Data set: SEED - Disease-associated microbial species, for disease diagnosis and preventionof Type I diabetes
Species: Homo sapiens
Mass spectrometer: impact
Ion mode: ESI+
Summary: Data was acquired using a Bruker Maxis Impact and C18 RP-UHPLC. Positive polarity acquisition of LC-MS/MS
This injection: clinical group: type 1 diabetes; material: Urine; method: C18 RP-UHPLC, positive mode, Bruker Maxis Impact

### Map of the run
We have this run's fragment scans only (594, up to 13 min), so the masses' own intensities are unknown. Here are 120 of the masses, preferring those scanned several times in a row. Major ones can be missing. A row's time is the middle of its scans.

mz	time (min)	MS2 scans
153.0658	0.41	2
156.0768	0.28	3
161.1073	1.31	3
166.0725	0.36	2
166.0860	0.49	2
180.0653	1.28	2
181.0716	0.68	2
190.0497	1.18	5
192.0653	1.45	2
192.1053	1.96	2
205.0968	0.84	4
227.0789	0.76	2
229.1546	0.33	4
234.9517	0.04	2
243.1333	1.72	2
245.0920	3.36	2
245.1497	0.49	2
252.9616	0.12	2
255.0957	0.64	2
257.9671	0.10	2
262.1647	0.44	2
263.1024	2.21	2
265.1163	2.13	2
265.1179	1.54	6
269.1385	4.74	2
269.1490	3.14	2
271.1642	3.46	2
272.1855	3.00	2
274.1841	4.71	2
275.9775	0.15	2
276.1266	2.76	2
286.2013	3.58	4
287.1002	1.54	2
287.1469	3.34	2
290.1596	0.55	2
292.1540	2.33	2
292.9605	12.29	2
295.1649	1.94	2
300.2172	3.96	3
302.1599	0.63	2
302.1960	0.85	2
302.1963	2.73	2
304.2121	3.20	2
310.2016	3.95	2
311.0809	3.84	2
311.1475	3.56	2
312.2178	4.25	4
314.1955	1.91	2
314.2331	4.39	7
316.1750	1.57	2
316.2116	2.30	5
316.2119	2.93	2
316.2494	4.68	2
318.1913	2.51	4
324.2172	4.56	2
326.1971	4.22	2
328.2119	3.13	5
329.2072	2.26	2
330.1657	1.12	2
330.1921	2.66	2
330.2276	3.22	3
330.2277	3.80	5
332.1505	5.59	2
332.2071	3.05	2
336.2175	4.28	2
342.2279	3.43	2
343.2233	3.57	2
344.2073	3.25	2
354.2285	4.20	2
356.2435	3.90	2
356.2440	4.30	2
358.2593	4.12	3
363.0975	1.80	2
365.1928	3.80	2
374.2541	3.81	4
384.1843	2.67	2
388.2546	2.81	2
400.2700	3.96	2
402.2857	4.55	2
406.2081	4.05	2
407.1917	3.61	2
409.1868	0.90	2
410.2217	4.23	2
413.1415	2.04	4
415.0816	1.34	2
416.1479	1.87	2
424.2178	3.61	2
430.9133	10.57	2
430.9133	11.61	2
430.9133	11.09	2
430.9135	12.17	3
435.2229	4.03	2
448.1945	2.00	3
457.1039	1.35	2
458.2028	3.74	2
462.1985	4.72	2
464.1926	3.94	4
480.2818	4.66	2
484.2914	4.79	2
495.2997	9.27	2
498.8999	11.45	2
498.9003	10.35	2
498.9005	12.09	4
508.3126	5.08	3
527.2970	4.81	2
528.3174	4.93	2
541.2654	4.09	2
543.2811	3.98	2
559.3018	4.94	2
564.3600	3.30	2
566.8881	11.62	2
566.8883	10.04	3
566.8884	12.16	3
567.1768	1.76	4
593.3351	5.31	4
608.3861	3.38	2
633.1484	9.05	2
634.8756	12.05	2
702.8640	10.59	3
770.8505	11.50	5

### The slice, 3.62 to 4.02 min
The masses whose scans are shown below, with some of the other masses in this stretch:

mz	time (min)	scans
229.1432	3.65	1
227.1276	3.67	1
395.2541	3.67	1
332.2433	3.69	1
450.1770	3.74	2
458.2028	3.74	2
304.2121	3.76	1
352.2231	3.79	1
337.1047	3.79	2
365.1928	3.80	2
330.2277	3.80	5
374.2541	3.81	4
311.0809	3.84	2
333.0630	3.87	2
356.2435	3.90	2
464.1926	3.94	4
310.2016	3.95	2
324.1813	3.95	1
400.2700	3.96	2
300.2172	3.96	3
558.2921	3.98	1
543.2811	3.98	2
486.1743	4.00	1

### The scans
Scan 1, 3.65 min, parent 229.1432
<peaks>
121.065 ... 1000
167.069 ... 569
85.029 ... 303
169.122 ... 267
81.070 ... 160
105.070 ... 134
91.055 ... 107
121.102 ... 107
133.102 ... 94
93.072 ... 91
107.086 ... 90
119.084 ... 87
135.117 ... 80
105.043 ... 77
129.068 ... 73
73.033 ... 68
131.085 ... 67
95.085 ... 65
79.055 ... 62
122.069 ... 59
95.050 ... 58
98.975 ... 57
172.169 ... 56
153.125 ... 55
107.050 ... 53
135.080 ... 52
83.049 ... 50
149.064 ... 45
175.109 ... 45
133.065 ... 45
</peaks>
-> Likely formula C12H20O4 ([M+H]+, ion C12H21O4+).
Peaks:
79.055: C6H7+ (C6H14O4 lost)
81.070: C6H9+ (C6H12O4 lost)
83.049: C5H7O+ (C7H14O3 lost)
91.055: C7H7+
95.050: C6H7O+ (C6H14O3 lost)
95.085: C7H11+ (C5H10O4 lost)
105.070: C8H9+
107.050: C7H7O+
107.086: C8H11+ (C4H10O4 lost)
121.065: C8H9O+
121.102: C9H13+ (C3H8O4 lost)
131.085: C10H11+
133.065: C9H9O+
135.080: C9H11O+
135.117: C10H15+ (C2H6O4 lost)
167.069: C9H11O3+
169.122: C10H17O2+ (C2H4O2 lost)

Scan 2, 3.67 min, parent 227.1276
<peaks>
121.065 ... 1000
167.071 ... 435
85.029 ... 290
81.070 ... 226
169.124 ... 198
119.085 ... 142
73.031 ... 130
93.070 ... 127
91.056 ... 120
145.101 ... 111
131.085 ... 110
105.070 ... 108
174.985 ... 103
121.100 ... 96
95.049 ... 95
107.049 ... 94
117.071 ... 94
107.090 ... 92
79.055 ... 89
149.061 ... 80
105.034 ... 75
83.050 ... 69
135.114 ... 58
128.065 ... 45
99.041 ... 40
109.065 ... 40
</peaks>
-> Likely formula C12H18O4 ([M+H]+, ion C12H19O4+).
Peaks:
79.055: C6H7+ (C6H12O4 lost)
81.070: C6H9+ (C6H10O4 lost)
83.050: C5H7O+ (C7H12O3 lost)
85.029: C4H5O2+ (C8H14O2 lost)
93.070: C7H9+ (C5H10O4 lost)
95.049: C6H7O+ (C6H12O3 lost)
105.034: C7H5O+
105.070: C8H9+ (C4H10O4 lost)
107.049: C7H7O+ (C5H12O3 lost)
109.065: C7H9O+ (C5H10O3 lost)
119.085: C9H11+ (C3H8O4 lost)
121.065: C8H9O+ (C4H10O3 lost)
131.085: C10H11+
145.101: C11H13+
167.071: C9H11O3+ (C3H8O lost)

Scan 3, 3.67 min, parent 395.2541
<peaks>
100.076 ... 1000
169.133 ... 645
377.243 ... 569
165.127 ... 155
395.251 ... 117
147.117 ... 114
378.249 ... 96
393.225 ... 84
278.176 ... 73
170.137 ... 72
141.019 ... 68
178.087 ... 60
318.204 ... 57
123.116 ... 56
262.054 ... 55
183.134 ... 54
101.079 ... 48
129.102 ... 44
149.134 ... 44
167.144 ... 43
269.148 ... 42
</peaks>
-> Best ion formula, uncertain: C21H35N2O5+.
Peaks:
100.076: C5H10NO+
123.116: C9H15+
129.102: C6H13N2O+
147.117: C11H15+
165.127: C11H17O+
169.133: C9H17N2O+
178.087: C10H12NO2+
278.176: C16H24NO3+ (C5H11NO2 lost)
377.243: C21H33N2O4+ (H2O lost)
395.251: C21H35N2O5+ (precursor)

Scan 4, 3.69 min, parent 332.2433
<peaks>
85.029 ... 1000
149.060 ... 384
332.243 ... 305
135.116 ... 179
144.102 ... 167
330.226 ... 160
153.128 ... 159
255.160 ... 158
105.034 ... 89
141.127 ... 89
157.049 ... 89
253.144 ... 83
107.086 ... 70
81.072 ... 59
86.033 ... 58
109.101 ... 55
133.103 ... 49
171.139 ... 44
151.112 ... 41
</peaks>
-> [M+H]+ of CAR 10:0;O, C17H33NO5 (rule-based lipid annotation).
Peaks:
85.029: C4H5O2+
105.034: C7H5O+
107.086: C8H11+
109.101: C8H13+
135.116: C10H15+
141.127: C9H17O+ (C8H17NO4 lost)
144.102: C7H14NO2+ (C10H20O3 lost)
149.060: C9H9O2+
151.112: C10H15O+
153.128: C10H17O+ (C7H17NO4 lost)
157.049: C7H9O4+
171.139: C10H19O2+ (C7H15NO3 lost)
255.160: C14H23O4+
332.243: C17H34NO5+ (precursor)

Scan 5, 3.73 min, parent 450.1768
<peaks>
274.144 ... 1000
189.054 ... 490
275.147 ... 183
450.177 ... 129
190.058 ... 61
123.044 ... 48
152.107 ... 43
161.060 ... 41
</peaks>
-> Likely formula C22H27NO9 ([M+H]+, ion C22H28NO9+).
Ranked candidates for C22H27NO9 [M+H]+:
O=C(O)C1OC(Oc2cc(C=CC=CC(=O)N3CCCCC3)ccc2O)C(O)C(O)C1O: 0.17
O=C(O)C1OC(Oc2ccc(C=CC=CC(=O)N3CCCCC3)cc2O)C(O)C(O)C1O (in silico): 0.06
something else: 0.77
Peaks:
123.044: C7H7O2+
152.107: C9H14NO+
161.060: C10H9O2+
189.054: C11H9O3+
274.144: C16H20NO3+ (C6H8O6 lost)
450.177: C22H28NO9+ (precursor)

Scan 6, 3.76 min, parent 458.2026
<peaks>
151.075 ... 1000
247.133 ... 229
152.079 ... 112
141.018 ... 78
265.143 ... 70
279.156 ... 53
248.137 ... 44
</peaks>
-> Likely formula C21H28O10 ([M+NH4]+, ion C21H32NO10+).
Ranked candidates for C21H28O10 [M+NH4]+:
gamma-CEHC glucuronide, Cc1c(OC2OC(C(=O)O)C(O)C(O)C2O)cc2c(c1C)OC(C)(CCC(=O)O)CC2: 0.45
something else: 0.55
Peaks:
141.018: C6H5O4+
151.075: C9H11O2+
247.133: C15H19O3+
265.143: C15H21O4+ (C6H11NO6 lost)

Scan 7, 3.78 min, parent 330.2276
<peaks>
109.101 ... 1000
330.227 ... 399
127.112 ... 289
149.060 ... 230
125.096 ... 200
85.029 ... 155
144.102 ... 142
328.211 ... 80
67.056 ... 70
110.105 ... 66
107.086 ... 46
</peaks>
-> Ion formula C17H32NO5+; adduct and structure open.
Peaks:
85.029: C4H5O2+
107.086: C8H11+
109.101: C8H13+
125.096: C8H13O+
127.112: C8H15O+
144.102: C7H14NO2+ (C10H18O3 lost)
149.060: C9H9O2+
330.227: C17H32NO5+ (precursor)

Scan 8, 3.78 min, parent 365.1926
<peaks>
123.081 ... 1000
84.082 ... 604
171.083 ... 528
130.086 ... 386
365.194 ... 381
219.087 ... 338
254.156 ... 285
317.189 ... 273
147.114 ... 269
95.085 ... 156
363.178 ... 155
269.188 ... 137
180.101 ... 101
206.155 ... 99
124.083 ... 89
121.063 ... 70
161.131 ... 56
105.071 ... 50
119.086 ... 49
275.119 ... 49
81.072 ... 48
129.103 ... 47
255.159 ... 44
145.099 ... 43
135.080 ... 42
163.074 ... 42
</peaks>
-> Best ion formula, uncertain: C16H33N2O3S2+.
Ranked candidates for C16H32N2O3S2 [M+H]+:
CSCCC(CCCCC(=O)NCCCCC(N)C(=O)O)SC (in silico): 0.12
something else: 0.88
Peaks:
84.082: C5H10N+
95.085: C7H11+
119.086: C9H11+
123.081: C8H11O+
129.103: C6H13N2O+
130.086: C6H12NO2+
135.080: C9H11O+
171.083: C9H15OS+ (C7H18N2O2S lost)
180.101: C10H14NO2+
206.155: C13H20NO+
219.087: C10H19OS2+ (C6H14N2O2 lost)
254.156: C14H24NOS+
317.189: C15H29N2O3S+ (CH4S lost)
365.194: C16H33N2O3S2+ (precursor)

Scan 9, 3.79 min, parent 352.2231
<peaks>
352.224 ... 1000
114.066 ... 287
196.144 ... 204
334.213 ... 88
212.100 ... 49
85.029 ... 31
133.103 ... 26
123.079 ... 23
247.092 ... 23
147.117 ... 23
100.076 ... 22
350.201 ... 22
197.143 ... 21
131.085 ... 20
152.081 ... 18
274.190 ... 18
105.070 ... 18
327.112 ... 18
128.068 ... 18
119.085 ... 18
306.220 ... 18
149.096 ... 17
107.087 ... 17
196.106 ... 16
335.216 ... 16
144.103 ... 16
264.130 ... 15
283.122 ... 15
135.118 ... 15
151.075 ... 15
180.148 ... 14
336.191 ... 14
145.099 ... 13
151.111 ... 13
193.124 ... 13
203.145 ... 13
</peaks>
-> Best ion formula, uncertain: C18H30N3O4+.
Peaks:
85.029: C4H5O2+
100.076: C5H10NO+
105.070: C8H9+
114.066: C4H8N3O+
119.085: C9H11+
131.085: C10H11+
144.103: C7H14NO2+
147.117: C11H15+
149.096: C10H13O+
151.075: C9H11O2+
151.111: C10H15O+
196.144: C10H18N3O+ (C8H12O3 lost)
274.190: C16H24N3O+ (C2H6O3 lost)
334.213: C18H28N3O3+ (H2O lost)
336.191: C17H26N3O4+ (CH4 lost)
352.224: C18H30N3O4+ (precursor)

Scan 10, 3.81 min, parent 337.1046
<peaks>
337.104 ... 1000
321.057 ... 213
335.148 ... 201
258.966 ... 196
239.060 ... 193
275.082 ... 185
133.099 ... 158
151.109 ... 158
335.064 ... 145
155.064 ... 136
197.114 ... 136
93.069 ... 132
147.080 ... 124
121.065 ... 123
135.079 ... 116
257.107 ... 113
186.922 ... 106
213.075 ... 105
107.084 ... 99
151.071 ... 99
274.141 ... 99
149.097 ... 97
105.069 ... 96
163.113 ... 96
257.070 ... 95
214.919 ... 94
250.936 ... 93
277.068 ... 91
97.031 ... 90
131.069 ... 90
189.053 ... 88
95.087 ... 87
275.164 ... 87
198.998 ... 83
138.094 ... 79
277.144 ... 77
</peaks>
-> Best ion formula, uncertain: C18H18NaO5+. A better scan would help confirm this.

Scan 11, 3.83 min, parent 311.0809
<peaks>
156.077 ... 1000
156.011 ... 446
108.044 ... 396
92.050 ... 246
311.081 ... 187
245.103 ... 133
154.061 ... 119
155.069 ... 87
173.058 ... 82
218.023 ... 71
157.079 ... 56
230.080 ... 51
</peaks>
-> Likely Sulfadimethoxine, COc1cc(NS(=O)(=O)c2ccc(N)cc2)nc(OC)n1 (C12H14N4O4S, [M+H]+). Class: Benzene and substituted derivatives.
Ranked candidates for C12H14N4O4S [M+H]+:
Sulfadimethoxine, COc1cc(NS(=O)(=O)c2ccc(N)cc2)nc(OC)n1: 0.79
sulphamoprine, COc1cc(OC)nc(NS(=O)(=O)c2ccc(N)cc2)n1: 0.09
Sulfadoxine, COc1ncnc(NS(=O)(=O)c2ccc(N)cc2)c1OC: 0.05
something else: 0.07
Peaks:
92.050: C6H6N+ from *c1ccc(N)cc1
108.044: C6H6NO+
154.061: C6H8N3O2+ from *Nc1cc(OC)nc(OC)n1
156.011: C6H6NO2S+ from *S(=O)(=O)c1ccc(N)cc1
156.077: C6H10N3O2+ from *Nc1cc(OC)nc(OC)n1
218.023: C6H8N3O4S+ from *S(=O)(=O)Nc1cc(OC)nc(OC)n1
245.103: C12H13N4O2+ (H2O2S lost)
311.081: C12H15N4O4S+ (precursor)

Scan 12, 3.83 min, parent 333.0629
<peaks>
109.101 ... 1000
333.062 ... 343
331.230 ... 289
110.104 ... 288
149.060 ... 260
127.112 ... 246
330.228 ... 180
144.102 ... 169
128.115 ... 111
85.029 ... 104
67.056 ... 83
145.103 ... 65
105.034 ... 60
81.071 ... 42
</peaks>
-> Elutes with scan 11, and together they fit one molecule, C12H14N4O4S, as [M+H]+ there and [M+Na]+ here. Likely Sulfadimethoxine, COc1cc(NS(=O)(=O)c2ccc(N)cc2)nc(OC)n1 (C12H14N4O4S, [M+Na]+). This ion alone may not settle the call.
Peaks:
81.071: C6H9+
85.029: C4H5O2+
105.034: C7H5O+
109.101: C8H13+
149.060: C9H9O2+ (C3H5N4NaO2S lost)
333.062: C12H14N4NaO4S+ (precursor)

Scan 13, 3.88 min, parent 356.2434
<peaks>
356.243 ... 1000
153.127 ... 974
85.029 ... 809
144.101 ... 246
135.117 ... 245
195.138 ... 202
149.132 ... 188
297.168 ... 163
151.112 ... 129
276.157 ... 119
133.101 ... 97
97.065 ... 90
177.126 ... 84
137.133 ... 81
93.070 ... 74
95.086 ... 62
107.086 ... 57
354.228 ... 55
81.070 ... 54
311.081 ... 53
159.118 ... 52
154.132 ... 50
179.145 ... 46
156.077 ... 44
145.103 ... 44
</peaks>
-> Level 3: CAR 12:2;O | C19H33NO5 | [M+H]+.
Peaks:
81.070: C6H9+
85.029: C4H5O2+
93.070: C7H9+
95.086: C7H11+
97.065: C6H9O+
107.086: C8H11+
133.101: C10H13+
135.117: C10H15+
137.133: C10H17+
144.101: C7H14NO2+
149.132: C11H17+
151.112: C10H15O+
153.127: C10H17O+
195.138: C12H19O2+ (C7H15NO3 lost)
297.168: C16H25O5+ (C3H9N lost)
356.243: C19H34NO5+ (precursor)

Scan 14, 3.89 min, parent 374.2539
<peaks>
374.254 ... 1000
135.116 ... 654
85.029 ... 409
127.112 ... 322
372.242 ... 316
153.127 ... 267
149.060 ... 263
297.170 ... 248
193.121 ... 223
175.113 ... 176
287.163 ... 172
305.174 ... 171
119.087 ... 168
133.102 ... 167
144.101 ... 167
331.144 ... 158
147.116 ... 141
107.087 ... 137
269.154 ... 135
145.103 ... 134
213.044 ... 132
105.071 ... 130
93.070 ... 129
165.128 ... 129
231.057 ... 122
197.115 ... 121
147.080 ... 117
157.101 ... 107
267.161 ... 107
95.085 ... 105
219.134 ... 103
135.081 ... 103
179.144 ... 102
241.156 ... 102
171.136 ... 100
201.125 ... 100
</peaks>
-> Lipid: CAR 12:1;O2 (C19H35NO6, [M+H]+). The places of the oxygens and of any double bond are not determined.
Peaks:
85.029: C4H5O2+
93.070: C7H9+
95.085: C7H11+
127.112: C8H15O+
133.102: C10H13+
135.081: C9H11O+
135.116: C10H15+
147.080: C10H11O+
147.116: C11H15+
149.060: C9H9O2+
153.127: C10H17O+
157.101: C12H13+
165.128: C11H17O+
175.113: C12H15O+
179.144: C12H19O+ (C7H17NO5 lost)
193.121: C12H17O2+
297.170: C16H25O5+
374.254: C19H36NO6+ (precursor)

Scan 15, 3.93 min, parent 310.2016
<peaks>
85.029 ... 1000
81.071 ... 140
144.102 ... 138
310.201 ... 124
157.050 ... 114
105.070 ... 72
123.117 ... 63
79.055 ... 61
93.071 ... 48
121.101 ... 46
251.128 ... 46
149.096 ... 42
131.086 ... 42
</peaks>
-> CAR 10:3, C17H27NO4, [M+H]+; acylcarnitine by its class-specific fragments.
Peaks:
79.055: C6H7+
85.029: C4H5O2+
93.071: C7H9+
105.070: C8H9+
121.101: C9H13+ (C8H15NO4 lost)
123.117: C9H15+ (C8H13NO4 lost)
131.086: C10H11+ (C7H17NO4 lost)
144.102: C7H14NO2+ (C10H14O2 lost)
149.096: C10H13O+ (C7H15NO3 lost)
157.050: C7H9O4+ (C10H19N lost)
251.128: C14H19O4+ (C3H9N lost)
310.201: C17H28NO4+ (precursor)

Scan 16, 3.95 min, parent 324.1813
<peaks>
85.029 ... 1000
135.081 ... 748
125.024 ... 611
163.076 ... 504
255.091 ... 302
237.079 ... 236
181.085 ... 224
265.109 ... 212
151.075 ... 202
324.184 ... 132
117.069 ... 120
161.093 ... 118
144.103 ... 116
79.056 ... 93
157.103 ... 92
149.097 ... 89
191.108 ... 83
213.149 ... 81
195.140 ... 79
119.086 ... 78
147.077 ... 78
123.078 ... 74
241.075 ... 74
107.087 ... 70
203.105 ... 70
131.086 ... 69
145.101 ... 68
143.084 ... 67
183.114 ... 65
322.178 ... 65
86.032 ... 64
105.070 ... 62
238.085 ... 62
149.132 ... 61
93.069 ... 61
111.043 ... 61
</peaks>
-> Best ion formula, uncertain: C17H26NO5+. A better scan would help confirm this.
Peaks:
85.029: C4H5O2+
105.070: C8H9+
119.086: C9H11+
125.024: C6H5O3+ (C11H21NO2 lost)
131.086: C10H11+ (C7H15NO5 lost)
135.081: C9H11O+ (C8H15NO4 lost)
145.101: C11H13+ (C6H13NO5 lost)
149.097: C10H13O+ (C7H13NO4 lost)
149.132: C11H17+ (C6H9NO5 lost)
151.075: C9H11O2+ (C8H15NO3 lost)
163.076: C10H11O2+ (C7H15NO3 lost)
181.085: C10H13O3+ (C7H13NO2 lost)
213.149: C12H21O3+ (C5H5NO2 lost)

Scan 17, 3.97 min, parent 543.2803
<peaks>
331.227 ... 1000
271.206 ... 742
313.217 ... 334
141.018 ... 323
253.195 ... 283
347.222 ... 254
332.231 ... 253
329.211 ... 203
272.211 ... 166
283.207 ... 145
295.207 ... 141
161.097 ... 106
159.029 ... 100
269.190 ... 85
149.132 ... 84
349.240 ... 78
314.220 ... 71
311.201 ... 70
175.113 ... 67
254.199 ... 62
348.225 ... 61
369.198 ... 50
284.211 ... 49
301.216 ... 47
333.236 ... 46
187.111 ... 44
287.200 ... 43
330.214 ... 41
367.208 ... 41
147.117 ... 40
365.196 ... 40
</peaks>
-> Likely formula C27H42O11 ([M+H]+, ion C27H43O11+).
Ranked candidates for C27H42O11 [M+H]+:
CC12CCC(OC3OC(C(=O)O)C(O)C(O)C3O)CC1CCC1C2C(=O)CC2(C)C1CCC2(O)C(O)CO: 0.23
Cortolone-3-glucuronide, CC12CC(OC3OC(C(=O)O)C(O)C(O)C3O)CCC1CCC1C2C(=O)CC2(C)C1CCC2(O)C(O)CO: 0.13
CC12CCC(O)CC1CCC1C2C(O)CC2(C)C1CCC2(O)C(=O)COC1OC(C(=O)O)C(O)C(O)C1O: 0.05
something else: 0.59
Peaks:
141.018: C6H5O4+
147.117: C11H15+
149.132: C11H17+
159.029: C6H7O5+
161.097: C11H13O+
187.111: C13H15O+
253.195: C19H25+
269.190: C19H25O+
271.206: C19H27O+
283.207: C20H27O+
287.200: C19H27O2+
295.207: C21H27O+
301.216: C20H29O2+
313.217: C21H29O2+
329.211: C21H29O3+
331.227: C21H31O3+
347.222: C21H31O4+ (C6H12O7 lost)
365.196: C20H29O6+ (C7H14O5 lost)

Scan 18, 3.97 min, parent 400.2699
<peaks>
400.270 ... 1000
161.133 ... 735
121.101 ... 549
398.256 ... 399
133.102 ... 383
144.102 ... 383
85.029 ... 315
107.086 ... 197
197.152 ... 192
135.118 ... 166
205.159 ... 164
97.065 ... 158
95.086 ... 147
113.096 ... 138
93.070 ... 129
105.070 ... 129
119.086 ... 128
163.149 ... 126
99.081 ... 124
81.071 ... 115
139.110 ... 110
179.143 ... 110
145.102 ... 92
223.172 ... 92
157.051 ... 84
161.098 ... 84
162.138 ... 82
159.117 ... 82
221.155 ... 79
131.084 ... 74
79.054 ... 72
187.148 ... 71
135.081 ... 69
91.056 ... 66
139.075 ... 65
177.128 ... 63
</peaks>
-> Lipid: CAR 14:2;O2 (C21H37NO6, [M+H]+).
Peaks:
79.054: C6H7+
85.029: C4H5O2+
93.070: C7H9+
95.086: C7H11+
97.065: C6H9O+
105.070: C8H9+
107.086: C8H11+
113.096: C7H13O+
119.086: C9H11+
121.101: C9H13+
133.102: C10H13+
135.081: C9H11O+
135.118: C10H15+
139.075: C8H11O2+
144.102: C7H14NO2+
145.102: C11H13+
159.117: C12H15+
161.133: C12H17+
163.149: C12H19+
177.128: C12H17O+
179.143: C12H19O+
187.148: C14H19+
205.159: C14H21O+ (C7H17NO5 lost)
400.270: C21H38NO6+ (precursor)

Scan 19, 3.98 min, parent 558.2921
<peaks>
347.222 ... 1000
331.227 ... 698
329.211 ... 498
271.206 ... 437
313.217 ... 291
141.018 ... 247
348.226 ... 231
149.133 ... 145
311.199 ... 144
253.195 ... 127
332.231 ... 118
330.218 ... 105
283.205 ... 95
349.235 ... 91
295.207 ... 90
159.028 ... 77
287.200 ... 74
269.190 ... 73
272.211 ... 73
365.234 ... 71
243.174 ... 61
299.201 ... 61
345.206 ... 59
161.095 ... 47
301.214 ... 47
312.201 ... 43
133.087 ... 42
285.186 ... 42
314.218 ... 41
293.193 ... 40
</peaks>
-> Likely formula C27H40O11 ([M+NH4]+, ion C27H44NO11+).
Ranked candidates for C27H40O11 [M+NH4]+:
CC12CCC(OC3OC(C(=O)O)C(O)C(O)C3O)CC1CCC1C2C(=O)CC2(C)C1CCC2(O)C(=O)CO: 0.19
CC12CCC(O)CC1CCC1C2C(=O)CC2(C)C1CCC2(O)C(=O)COC1OC(C(=O)O)C(O)C(O)C1O: 0.19
Tetrahydroaldosterone-3-glucuronide, CC12CCC(OC3OC(C(=O)O)C(O)C(O)C3O)CC1CCC1C2C2CC3(C(O)O2)C(C(=O)CO)CCC13: 0.03
something else: 0.59
Peaks:
141.018: C6H5O4+
149.133: C11H17+
159.028: C6H7O5+
161.095: C11H13O+
243.174: C17H23O+
253.195: C19H25+
269.190: C19H25O+
271.206: C19H27O+
283.205: C20H27O+
285.186: C19H25O2+
287.200: C19H27O2+
295.207: C21H27O+
299.201: C20H27O2+
313.217: C21H29O2+
329.211: C21H29O3+
330.218: C21H30O3+•
331.227: C21H31O3+
345.206: C21H29O4+
347.222: C21H31O4+
365.234: C21H33O5+ (C6H11NO6 lost)

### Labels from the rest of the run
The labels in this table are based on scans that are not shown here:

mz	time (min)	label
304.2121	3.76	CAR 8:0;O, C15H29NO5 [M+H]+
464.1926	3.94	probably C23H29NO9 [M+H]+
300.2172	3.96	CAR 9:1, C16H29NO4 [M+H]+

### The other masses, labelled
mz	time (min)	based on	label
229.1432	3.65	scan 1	probably C12H20O4 [M+H]+
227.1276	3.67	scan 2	probably C12H18O4 [M+H]+
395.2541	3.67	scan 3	tentatively C21H35N2O5+
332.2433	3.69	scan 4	CAR 10:0;O, C17H33NO5 [M+H]+
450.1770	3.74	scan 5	probably C22H27NO9 [M+H]+
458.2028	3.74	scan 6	probably C21H28O10 [M+NH4]+
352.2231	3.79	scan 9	tentatively C18H30N3O4+
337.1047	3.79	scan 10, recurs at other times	tentatively C18H18NaO5+ (perhaps background, or a peak's tail)
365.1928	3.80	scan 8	tentatively C16H33N2O3S2+
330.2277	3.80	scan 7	C17H32NO5+
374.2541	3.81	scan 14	CAR 12:1;O2, C19H35NO6 [M+H]+
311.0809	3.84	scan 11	likely Sulfadimethoxine, C12H14N4O4S [M+H]+, often an added standard
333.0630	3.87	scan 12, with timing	probably [M+Na]+ of the molecule that gives 311.0809 (likely Sulfadimethoxine), often an added standard
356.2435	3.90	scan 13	CAR 12:2;O, C19H33NO5 [M+H]+
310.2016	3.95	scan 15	CAR 10:3, C17H27NO4 [M+H]+
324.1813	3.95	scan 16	tentatively C17H26NO5+
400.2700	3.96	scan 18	CAR 14:2;O2, C21H37NO6 [M+H]+
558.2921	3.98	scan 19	probably C27H40O11 [M+NH4]+
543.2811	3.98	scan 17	probably C27H42O11 [M+H]+
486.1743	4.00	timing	probably [M+Na]+ of the molecule that gives 464.1926 (C23H29NO9)

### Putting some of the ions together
- At 3.84 min, 2 masses probably come from one molecule, likely Sulfadimethoxine (C12H14N4O4S), often an added standard: 311.0809 [M+H]+ and 333.0630 [M+Na]+.
- At 3.94 min, 2 masses probably come from one molecule, C23H29NO9: 464.1926 [M+H]+ and 486.1743 [M+Na]+.